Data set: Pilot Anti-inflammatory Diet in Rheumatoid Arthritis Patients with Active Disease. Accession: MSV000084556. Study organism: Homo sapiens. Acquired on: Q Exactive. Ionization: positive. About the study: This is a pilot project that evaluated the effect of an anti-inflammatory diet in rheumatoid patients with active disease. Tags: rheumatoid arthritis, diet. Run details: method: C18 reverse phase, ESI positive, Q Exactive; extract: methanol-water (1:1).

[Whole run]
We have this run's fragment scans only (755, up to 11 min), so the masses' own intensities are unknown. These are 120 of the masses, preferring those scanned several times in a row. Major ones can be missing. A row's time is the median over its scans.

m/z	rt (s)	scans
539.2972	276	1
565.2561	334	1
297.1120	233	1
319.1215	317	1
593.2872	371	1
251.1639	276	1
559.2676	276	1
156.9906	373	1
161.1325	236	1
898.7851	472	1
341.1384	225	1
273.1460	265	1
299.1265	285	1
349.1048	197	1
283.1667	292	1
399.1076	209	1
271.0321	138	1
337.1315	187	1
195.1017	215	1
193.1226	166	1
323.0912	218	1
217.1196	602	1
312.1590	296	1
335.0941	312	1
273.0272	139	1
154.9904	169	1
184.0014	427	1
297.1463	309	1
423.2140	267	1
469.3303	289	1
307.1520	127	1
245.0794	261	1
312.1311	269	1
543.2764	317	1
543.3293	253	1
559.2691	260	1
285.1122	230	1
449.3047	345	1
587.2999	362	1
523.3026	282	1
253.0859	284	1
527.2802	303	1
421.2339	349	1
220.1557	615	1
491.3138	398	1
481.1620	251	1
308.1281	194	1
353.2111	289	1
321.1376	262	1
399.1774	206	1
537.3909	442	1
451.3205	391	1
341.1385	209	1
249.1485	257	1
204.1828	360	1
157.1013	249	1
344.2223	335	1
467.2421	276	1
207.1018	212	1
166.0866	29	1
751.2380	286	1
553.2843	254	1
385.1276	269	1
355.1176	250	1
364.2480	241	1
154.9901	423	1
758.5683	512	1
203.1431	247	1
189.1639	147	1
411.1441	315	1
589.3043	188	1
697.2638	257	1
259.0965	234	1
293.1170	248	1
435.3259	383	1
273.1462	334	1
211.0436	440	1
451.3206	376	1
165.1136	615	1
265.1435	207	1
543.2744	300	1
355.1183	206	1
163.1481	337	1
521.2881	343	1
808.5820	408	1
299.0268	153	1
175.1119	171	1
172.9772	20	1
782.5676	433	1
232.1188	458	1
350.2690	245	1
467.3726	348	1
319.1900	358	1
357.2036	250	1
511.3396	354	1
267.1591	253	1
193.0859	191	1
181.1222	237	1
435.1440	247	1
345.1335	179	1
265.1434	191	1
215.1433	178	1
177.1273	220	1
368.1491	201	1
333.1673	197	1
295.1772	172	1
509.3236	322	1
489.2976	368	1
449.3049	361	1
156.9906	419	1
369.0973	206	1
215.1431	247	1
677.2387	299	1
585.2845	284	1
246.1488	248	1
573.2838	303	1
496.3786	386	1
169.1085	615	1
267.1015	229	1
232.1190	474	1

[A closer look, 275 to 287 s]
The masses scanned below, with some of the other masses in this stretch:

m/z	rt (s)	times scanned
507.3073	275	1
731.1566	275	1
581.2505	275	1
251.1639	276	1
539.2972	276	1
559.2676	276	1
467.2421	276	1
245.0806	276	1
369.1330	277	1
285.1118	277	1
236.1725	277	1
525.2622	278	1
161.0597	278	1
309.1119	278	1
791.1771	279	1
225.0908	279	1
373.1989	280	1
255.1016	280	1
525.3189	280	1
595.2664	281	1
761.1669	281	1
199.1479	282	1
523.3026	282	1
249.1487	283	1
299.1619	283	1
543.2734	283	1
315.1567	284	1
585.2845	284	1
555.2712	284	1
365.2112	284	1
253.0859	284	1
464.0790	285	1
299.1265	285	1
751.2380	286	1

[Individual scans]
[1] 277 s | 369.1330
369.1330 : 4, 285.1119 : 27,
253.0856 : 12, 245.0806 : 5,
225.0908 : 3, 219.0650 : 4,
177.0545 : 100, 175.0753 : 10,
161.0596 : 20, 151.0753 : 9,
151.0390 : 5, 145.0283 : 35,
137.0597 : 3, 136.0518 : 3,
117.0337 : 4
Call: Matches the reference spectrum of curcumin. Formula C21H20O6, ion [M+H]+, structure C(=O)(C=Cc1ccc(O)c(OC)c1)CC(=O)C=Cc1ccc(O)c(OC)c1. Ambiguous: COc1cc(C=CC(=O)C=C(O)C=Cc2ccc(O)c(OC)c2)ccc1O fits too.
Fragment ions: 117.0337 C8H5O+; 137.0597 C8H9O2+; 145.0283 C9H5O2+; 151.0390 C8H7O3+; 151.0753 C9H11O2+; 161.0596 C10H9O2+; 175.0753 C11H11O2+; 177.0545 C10H9O3+; 219.0650 C12H11O4+; 225.0908 C15H13O2+; 245.0806 C14H13O4+; 253.0856 C16H13O3+; 285.1119 C17H17O4+; 369.1330 C21H21O6+ precursor

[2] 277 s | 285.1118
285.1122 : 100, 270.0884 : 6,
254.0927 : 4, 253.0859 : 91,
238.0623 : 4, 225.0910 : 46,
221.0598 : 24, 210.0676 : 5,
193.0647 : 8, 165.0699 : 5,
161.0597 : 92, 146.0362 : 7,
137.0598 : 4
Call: Composition C17H17O4+; not identified further. Confidence 1.00.
Fragment ions: 137.0598 C8H9O2+; 161.0597 C10H9O2+; 165.0699 C13H9+; 193.0647 C14H9O+; 221.0598 C15H9O2+; 225.0910 C15H13O2+; 253.0859 C16H13O3+; 285.1122 C17H17O4+ precursor

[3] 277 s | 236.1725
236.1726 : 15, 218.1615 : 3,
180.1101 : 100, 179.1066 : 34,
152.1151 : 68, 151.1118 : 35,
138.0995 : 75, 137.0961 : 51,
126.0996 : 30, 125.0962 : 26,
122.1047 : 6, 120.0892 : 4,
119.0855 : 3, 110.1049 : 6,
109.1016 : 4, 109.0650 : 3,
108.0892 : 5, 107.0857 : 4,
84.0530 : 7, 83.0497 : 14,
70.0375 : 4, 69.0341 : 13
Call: Composition C15H23O2+; not identified further. What was isolated is the M+1 isotope of that ion.

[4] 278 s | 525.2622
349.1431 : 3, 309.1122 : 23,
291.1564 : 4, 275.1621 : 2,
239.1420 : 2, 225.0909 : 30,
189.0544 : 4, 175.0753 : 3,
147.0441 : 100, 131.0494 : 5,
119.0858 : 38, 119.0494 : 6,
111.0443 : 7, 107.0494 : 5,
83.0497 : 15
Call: Fragments with one fitting formula: 119.0858 C9H11+, 111.0443 C6H7O2+, 83.0497 C5H7O+. Formula candidates: C26H41N2O7S+, score 0.19. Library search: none.

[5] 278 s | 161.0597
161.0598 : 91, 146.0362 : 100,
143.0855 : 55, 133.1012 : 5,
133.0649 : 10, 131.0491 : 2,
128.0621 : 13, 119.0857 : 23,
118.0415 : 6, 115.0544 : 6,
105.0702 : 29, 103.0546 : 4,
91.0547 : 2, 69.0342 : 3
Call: [M+H-H2O]+ of C10H10O3; best candidate, uncertain: 2-Methoxycinnamic acid, COc1ccccc1C=CC(=O)O. Confidence 0.62. Class: Cinnamic acids and derivatives.
Fragment ions: 103.0546 C8H7+; 105.0702 C8H9+; 115.0544 C9H7+; 133.0649 C9H9O+; 146.0362 C9H6O2+•; 161.0598 C10H9O2+ precursor
Possible structures for C10H10O3 [M+H-H2O]+ (probability): 0.62 2-Methoxycinnamic acid, COc1ccccc1C=CC(=O)O; 0.08 Coniferyl aldehyde, COc1cc(C=CC=O)ccc1O; 0.03 2-ethenyl-6-methoxybenzoic acid, C=Cc1cccc(OC)c1C(=O)O; 0.03 3-(methoxymethylidene)-1-benzofuran-2-ol, COC=C1c2ccccc2OC1O; 0.24 not listed

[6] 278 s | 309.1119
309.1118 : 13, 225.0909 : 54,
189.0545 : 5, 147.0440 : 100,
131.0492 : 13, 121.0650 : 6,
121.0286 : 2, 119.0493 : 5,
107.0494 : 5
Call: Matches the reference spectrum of Bisdemethoxycurcumin. Formula C19H16O4, ion [M+H]+, structure O=C(C=Cc1ccc(O)cc1)CC(=O)C=Cc1ccc(O)cc1. Alternative with the same formula: 5-hydroxy-1,7-bis(4-hydroxyphenyl)hepta-1,4,6-trien-3-one (O=C(C=Cc1ccc(O)cc1)C=C(O)C=Cc1ccc(O)cc1). Class: Phenylpropanoids and polyketides / Diarylheptanoids.
Fragment ions: 107.0494 C7H7O+; 119.0493 C8H7O+; 121.0286 C7H5O2+; 121.0650 C8H9O+; 131.0492 C9H7O+; 147.0440 C9H7O2+; 189.0545 C11H9O3+; 225.0909 C15H13O2+; 309.1118 C19H17O4+ precursor

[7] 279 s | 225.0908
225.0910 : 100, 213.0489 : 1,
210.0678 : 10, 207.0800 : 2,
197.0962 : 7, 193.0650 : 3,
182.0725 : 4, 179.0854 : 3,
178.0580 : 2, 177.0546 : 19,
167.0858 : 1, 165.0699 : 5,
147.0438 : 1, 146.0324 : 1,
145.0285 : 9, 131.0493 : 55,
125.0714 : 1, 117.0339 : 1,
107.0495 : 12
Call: Composition C15H13O2+; not identified further. Confidence 1.00.
Fragment ions: 107.0495 C7H7O+; 131.0493 C9H7O+; 145.0285 C9H5O2+; 165.0699 C13H9+; 179.0854 C14H11+; 193.0650 C14H9O+; 197.0962 C14H13O+; 210.0678 C14H10O2+•; 225.0910 C15H13O2+ precursor

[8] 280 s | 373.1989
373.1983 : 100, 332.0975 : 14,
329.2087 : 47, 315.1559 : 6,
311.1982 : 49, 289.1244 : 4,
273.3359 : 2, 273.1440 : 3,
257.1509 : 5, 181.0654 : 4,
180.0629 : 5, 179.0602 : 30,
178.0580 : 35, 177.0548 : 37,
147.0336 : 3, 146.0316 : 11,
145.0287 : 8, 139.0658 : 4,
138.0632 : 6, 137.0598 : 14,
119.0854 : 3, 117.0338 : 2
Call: Best ion formula, uncertain: C20H30NaO5+. Confidence 0.83.
Fragment ions: 117.0338 C8H5O+; 119.0854 C9H11+; 137.0598 C8H9O2+; 145.0287 C9H5O2+; 177.0548 C10H9O3+; 257.1509 C15H22NaO2+; 311.1982 C19H28NaO2+; 329.2087 C19H30NaO3+; 373.1983 C20H30NaO5+ precursor

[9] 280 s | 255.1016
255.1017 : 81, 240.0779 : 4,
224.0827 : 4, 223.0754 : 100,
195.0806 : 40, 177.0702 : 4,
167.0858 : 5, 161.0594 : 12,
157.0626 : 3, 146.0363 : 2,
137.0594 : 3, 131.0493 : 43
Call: Composition C16H15O3+; not identified further. Confidence 1.00.
Fragment ions: 131.0493 C9H7O+; 161.0594 C10H9O2+; 167.0858 C13H11+; 195.0806 C14H11O+; 223.0754 C15H11O2+; 255.1017 C16H15O3+ precursor

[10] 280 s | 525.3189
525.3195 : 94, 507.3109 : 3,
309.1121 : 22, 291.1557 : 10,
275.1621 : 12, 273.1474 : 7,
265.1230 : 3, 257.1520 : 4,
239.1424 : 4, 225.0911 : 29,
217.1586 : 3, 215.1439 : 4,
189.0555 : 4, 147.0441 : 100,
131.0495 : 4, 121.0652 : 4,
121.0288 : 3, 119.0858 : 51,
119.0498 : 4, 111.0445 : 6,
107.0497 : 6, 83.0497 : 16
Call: Ion C30H46NaO6+, likely [M+Na]+ of C30H46O6; structure open. Confidence 0.91.
Fragment ions: 83.0497 C5H7O+; 107.0497 C7H7O+; 111.0445 C6H7O2+; 119.0498 C8H7O+; 119.0858 C9H11+; 147.0441 C9H7O2+; 215.1439 C15H19O+; 225.0911 C15H13O2+; 257.1520 C15H22NaO2+; 273.1474 C15H22NaO3+; 275.1621 C15H24NaO3+; 525.3195 C30H46NaO6+ precursor

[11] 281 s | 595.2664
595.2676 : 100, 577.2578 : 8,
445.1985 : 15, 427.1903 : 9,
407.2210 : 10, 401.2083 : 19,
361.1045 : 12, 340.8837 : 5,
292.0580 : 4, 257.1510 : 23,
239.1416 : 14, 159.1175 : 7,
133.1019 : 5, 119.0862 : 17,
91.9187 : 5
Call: Best ion formula, uncertain: C35H40NaO7+. Confidence 0.64.
Fragment ions: 119.0862 C9H11+; 133.1019 C10H13+; 159.1175 C12H15+; 239.1416 C15H20NaO+; 257.1510 C15H22NaO2+; 292.0580 C14H12O7+•; 361.1045 C20H18NaO5+; 401.2083 C25H30NaO3+; 445.1985 C26H30NaO5+; 577.2578 C35H38NaO6+; 595.2676 C35H40NaO7+ precursor
Possible structures for C35H40O7 [M+Na]+ (probability): 0.29 Demethoxybisabolocurcumin Ether, COc1cc(C=CC(O)=CC(=O)C=Cc2ccc(O)cc2)ccc1OC1C=C(C)C(O)CC1C(C)CC(=O)C=C(C)C; 0.03 COc1cc(C=CC(=O)C=C(O)C=Cc2ccc(OC3C=C(C)C(O)CC3C(C)CC(=O)C=C(C)C)cc2)ccc1O; 0.68 not listed

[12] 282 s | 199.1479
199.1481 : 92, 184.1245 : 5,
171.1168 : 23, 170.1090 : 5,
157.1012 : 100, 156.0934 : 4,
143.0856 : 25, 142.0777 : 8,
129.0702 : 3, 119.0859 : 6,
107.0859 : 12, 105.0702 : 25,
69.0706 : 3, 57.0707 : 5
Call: Composition C15H19+; not identified further. Confidence 1.00.
Fragment ions: 57.0707 C4H9+; 105.0702 C8H9+; 107.0859 C8H11+; 119.0859 C9H11+; 143.0856 C11H11+; 157.1012 C12H13+; 171.1168 C13H15+; 199.1481 C15H19+ precursor

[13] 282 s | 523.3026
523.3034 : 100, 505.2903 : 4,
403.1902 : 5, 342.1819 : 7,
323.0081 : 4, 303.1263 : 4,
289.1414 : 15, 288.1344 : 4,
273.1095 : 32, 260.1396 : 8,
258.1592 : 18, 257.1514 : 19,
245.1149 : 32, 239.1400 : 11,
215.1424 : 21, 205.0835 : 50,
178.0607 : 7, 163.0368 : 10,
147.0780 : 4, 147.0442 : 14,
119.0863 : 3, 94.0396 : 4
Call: Fragments with one fitting formula: 119.0863 C9H11+, 94.0396 C4H4N3+. Formula candidates: C28H39N6O4+, score 0.19. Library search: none.

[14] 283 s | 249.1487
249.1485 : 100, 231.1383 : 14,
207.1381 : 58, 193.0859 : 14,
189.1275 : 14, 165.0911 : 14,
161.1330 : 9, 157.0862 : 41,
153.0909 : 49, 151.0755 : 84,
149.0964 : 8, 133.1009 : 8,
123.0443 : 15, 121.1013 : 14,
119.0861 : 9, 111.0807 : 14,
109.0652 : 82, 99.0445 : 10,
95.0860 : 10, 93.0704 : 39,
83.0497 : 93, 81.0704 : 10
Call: Composition C15H21O3+; not identified further. Confidence 1.00.
Fragment ions: 81.0704 C6H9+; 83.0497 C5H7O+; 93.0704 C7H9+; 95.0860 C7H11+; 99.0445 C5H7O2+; 109.0652 C7H9O+; 111.0807 C7H11O+; 119.0861 C9H11+; 121.1013 C9H13+; 123.0443 C7H7O2+; 133.1009 C10H13+; 149.0964 C10H13O+; 151.0755 C9H11O2+; 153.0909 C9H13O2+; 157.0862 C8H13O3+; 161.1330 C12H17+; 165.0911 C10H13O2+; 189.1275 C13H17O+; 193.0859 C11H13O3+; 207.1381 C13H19O2+; 231.1383 C15H19O2+; 249.1485 C15H21O3+ precursor

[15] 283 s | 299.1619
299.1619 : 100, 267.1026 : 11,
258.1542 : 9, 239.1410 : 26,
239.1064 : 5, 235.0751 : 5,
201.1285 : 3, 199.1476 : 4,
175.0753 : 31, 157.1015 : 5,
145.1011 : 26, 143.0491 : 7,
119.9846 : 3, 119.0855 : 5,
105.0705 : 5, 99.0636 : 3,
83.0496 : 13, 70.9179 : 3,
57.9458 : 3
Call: Best ion formula, uncertain: C17H24NaO3+. Confidence 0.75.
Fragment ions: 83.0496 C5H7O+; 105.0705 C8H9+; 119.0855 C9H11+; 143.0491 C10H7O+; 145.1011 C11H13+; 157.1015 C12H13+; 175.0753 C11H11O2+; 199.1476 C15H19+; 201.1285 C14H17O+; 239.1410 C15H20NaO+; 299.1619 C17H24NaO3+ precursor
Possible structures for C17H24O3 [M+Na]+ (probability): 0.13 CC(=O)OC1CC2C(C)CC(=O)C(=C(C)C)C2C=C1C; 0.07 Sugeonyl acetate, CC(=O)OC1C2=C(C)C(=O)CC23C(C)CCC1C3(C)C; 0.80 not listed

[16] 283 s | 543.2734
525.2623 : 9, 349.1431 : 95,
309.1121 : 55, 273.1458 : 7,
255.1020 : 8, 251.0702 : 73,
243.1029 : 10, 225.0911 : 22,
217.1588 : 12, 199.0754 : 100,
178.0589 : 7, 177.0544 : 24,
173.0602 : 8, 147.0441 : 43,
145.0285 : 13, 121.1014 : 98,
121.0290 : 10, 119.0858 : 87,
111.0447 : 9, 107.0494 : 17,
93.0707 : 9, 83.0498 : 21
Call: Best ion formula, uncertain: C34H39O6+. Confidence 0.56.
Fragment ions: 83.0498 C5H7O+; 93.0707 C7H9+; 107.0494 C7H7O+; 111.0447 C6H7O2+; 119.0858 C9H11+; 121.0290 C7H5O2+; 121.1014 C9H13+; 145.0285 C9H5O2+; 147.0441 C9H7O2+; 173.0602 C11H9O2+; 177.0544 C10H9O3+; 199.0754 C13H11O2+; 217.1588 C15H21O+; 225.0911 C15H13O2+; 243.1029 C15H15O3+; 251.0702 C16H11O3+; 255.1020 C16H15O3+; 309.1121 C19H17O4+; 349.1431 C22H21O4+; 525.2623 C34H37O5+
Possible structures for C34H38O6 [M+H]+ (probability): 0.37 Didemethoxybisabolocurcumin Ether, CC(C)=CC(=O)CC(C)C1CC(O)C(C)=CC1Oc1ccc(C=CC(O)=CC(=O)C=Cc2ccc(O)cc2)cc1; 0.04 CC(C)=CC(=O)CC(C)C1CC(O)C(C)=CC1Oc1ccc(C=CC(=O)CC(=O)C=Cc2ccc(O)cc2)cc1; 0.59 not listed

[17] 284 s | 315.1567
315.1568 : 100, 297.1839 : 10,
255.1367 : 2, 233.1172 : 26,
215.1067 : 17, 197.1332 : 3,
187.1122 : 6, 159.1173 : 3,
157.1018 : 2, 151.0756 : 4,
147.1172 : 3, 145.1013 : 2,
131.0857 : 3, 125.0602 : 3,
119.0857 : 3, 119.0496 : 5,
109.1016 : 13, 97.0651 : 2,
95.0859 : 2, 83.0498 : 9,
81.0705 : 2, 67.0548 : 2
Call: Best ion formula, uncertain: C17H24NaO4+. Confidence 0.79.
Fragment ions: 67.0548 C5H7+; 81.0705 C6H9+; 83.0498 C5H7O+; 95.0859 C7H11+; 97.0651 C6H9O+; 109.1016 C8H13+; 119.0496 C8H7O+; 119.0857 C9H11+; 125.0602 C7H9O2+; 131.0857 C10H11+; 145.1013 C11H13+; 147.1172 C11H15+; 151.0756 C9H11O2+; 157.1018 C12H13+; 159.1173 C12H15+; 187.1122 C13H15O+; 197.1332 C15H17+; 215.1067 C14H15O2+; 233.1172 C14H17O3+; 255.1367 C15H20NaO2+; 315.1568 C17H24NaO4+ precursor

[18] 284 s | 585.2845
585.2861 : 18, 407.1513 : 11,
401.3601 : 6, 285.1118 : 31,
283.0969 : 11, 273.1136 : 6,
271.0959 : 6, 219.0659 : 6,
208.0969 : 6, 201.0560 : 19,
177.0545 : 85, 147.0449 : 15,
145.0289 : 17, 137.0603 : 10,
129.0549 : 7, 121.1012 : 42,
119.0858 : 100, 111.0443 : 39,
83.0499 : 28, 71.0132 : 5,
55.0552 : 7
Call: Best ion formula, uncertain: C36H41O7+. Confidence 0.67.
Fragment ions: 55.0552 C4H7+; 71.0132 C3H3O2+; 83.0499 C5H7O+; 111.0443 C6H7O2+; 119.0858 C9H11+; 121.1012 C9H13+; 129.0549 C6H9O3+; 137.0603 C8H9O2+; 145.0289 C9H5O2+; 147.0449 C9H7O2+; 177.0545 C10H9O3+; 219.0659 C12H11O4+; 271.0959 C16H15O4+; 273.1136 C16H17O4+; 283.0969 C17H15O4+; 285.1118 C17H17O4+; 407.1513 C24H23O6+; 585.2861 C36H41O7+ precursor
Possible structures for C36H42O8 [M+H-H2O]+ (probability): 0.13 Bisabolocurcumin Ether, COc1cc(C=CC(=O)C=C(O)C=Cc2ccc(OC3C=C(C)C(O)CC3C(C)CC(=O)C=C(C)C)c(OC)c2)ccc1O; 0.10 Terpecurcumin d, COc1cc(C=CC(=O)C=C(O)C=Cc2ccc(OC3CC(C(C)CC(=O)C=C(C)C)C=CC3(C)O)c(OC)c2)ccc1O; 0.06 Terpecurcumin f, COc1cc(C=CC(=O)C=C(O)C=Cc2ccc(OC3(C)C=CC(C(C)CC(=O)C=C(C)C)CC3O)c(OC)c2)ccc1O; 0.71 not listed

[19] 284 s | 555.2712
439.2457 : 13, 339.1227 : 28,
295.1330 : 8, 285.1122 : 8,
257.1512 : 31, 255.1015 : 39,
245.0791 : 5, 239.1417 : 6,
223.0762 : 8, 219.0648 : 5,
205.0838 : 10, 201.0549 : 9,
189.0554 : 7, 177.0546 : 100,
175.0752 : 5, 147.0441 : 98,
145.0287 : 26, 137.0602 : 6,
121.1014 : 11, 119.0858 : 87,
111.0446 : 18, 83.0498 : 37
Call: Fragments with one fitting formula: 137.0602 C8H9O2+, 121.1014 C9H13+, 119.0858 C9H11+, 111.0446 C6H7O2+, 83.0498 C5H7O+. Formula candidates: C33H40NaO6+, score 0.11; C30H39N2O8+, score 0.08. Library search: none.

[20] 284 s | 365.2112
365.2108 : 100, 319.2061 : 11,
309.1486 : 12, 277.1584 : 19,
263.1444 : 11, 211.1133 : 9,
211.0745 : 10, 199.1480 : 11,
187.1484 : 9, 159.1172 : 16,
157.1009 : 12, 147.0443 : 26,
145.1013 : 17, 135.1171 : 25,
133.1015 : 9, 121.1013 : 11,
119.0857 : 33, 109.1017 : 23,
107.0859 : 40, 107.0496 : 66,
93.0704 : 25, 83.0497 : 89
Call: Best ion formula, uncertain: C24H29O3+. Confidence 0.68.
Fragment ions: 83.0497 C5H7O+; 93.0704 C7H9+; 107.0496 C7H7O+; 107.0859 C8H11+; 109.1017 C8H13+; 119.0857 C9H11+; 121.1013 C9H13+; 133.1015 C10H13+; 135.1171 C10H15+; 145.1013 C11H13+; 147.0443 C9H7O2+; 157.1009 C12H13+; 159.1172 C12H15+; 187.1484 C14H19+; 199.1480 C15H19+; 263.1444 C19H19O+; 277.1584 C20H21O+; 309.1486 C20H21O3+; 319.2061 C23H27O+; 365.2108 C24H29O3+ precursor

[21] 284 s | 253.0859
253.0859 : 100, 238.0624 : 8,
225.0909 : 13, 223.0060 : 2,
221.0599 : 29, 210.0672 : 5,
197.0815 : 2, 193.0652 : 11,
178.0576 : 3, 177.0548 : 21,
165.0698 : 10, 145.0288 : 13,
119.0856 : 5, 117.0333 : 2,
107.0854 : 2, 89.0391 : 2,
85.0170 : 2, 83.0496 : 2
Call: Composition C16H13O3+; not identified further. Confidence 1.00.
Fragment ions: 83.0496 C5H7O+; 89.0391 C7H5+; 117.0333 C8H5O+; 145.0288 C9H5O2+; 165.0698 C13H9+; 177.0548 C10H9O3+; 193.0652 C14H9O+; 210.0672 C14H10O2+•; 221.0599 C15H9O2+; 225.0909 C15H13O2+; 238.0624 C15H10O3+•; 253.0859 C16H13O3+ precursor

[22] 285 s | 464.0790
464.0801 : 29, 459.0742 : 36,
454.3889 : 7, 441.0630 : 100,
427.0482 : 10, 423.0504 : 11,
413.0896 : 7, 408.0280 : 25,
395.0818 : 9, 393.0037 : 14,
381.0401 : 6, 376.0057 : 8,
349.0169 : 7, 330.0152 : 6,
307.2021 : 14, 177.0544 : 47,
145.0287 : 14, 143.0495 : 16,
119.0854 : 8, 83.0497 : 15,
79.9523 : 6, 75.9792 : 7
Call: Fragments with one fitting formula: 119.0854 C9H11+, 83.0497 C5H7O+. No confident formula. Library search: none.

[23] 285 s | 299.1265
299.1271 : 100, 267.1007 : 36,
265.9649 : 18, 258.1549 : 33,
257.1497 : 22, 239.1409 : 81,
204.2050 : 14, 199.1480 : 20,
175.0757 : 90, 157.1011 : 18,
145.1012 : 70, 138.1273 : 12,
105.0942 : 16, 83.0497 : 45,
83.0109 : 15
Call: Mass differences fit CH4O to 267.1007. Fragments with one fitting formula: 157.1011 C12H13+, 145.1012 C11H13+, 138.1273 C9H16N+, 83.0497 C5H7O+. No confident formula. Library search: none.

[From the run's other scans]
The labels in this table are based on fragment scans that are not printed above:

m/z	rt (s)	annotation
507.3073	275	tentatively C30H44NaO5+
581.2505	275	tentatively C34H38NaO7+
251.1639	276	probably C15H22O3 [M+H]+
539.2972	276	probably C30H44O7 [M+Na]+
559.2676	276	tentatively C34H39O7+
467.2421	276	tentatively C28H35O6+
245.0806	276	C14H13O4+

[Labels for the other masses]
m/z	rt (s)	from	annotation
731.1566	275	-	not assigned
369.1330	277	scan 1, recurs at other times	putatively curcumin or an isomer, C21H20O6 [M+H]+ (perhaps background, or a peak's tail)
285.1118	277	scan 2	C17H17O4+
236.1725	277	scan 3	perhaps an isotope peak of C15H23O2+
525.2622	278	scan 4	not assigned
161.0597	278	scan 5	tentatively 2-Methoxycinnamic acid, C10H10O3 [M+H-H2O]+
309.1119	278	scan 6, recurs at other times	putatively Bisdemethoxycurcumin or an isomer, C19H16O4 [M+H]+ (perhaps background, or a peak's tail)
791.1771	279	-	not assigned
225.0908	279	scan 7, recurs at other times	C15H13O2+ (perhaps background, or a peak's tail)
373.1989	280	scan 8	tentatively C20H30NaO5+
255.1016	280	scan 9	C16H15O3+
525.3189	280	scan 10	probably C30H46O6 [M+Na]+
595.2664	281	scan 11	tentatively C35H40NaO7+
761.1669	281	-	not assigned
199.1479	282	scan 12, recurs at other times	C15H19+ (perhaps background, or a peak's tail)
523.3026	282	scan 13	not assigned
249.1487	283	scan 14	C15H21O3+
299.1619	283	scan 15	tentatively C17H24NaO3+
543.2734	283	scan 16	tentatively C34H39O6+
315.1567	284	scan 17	tentatively C17H24NaO4+
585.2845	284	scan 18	tentatively C36H41O7+
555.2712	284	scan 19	not assigned
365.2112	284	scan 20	tentatively C24H29O3+
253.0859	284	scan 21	C16H13O3+
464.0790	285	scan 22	not assigned
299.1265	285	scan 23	not assigned
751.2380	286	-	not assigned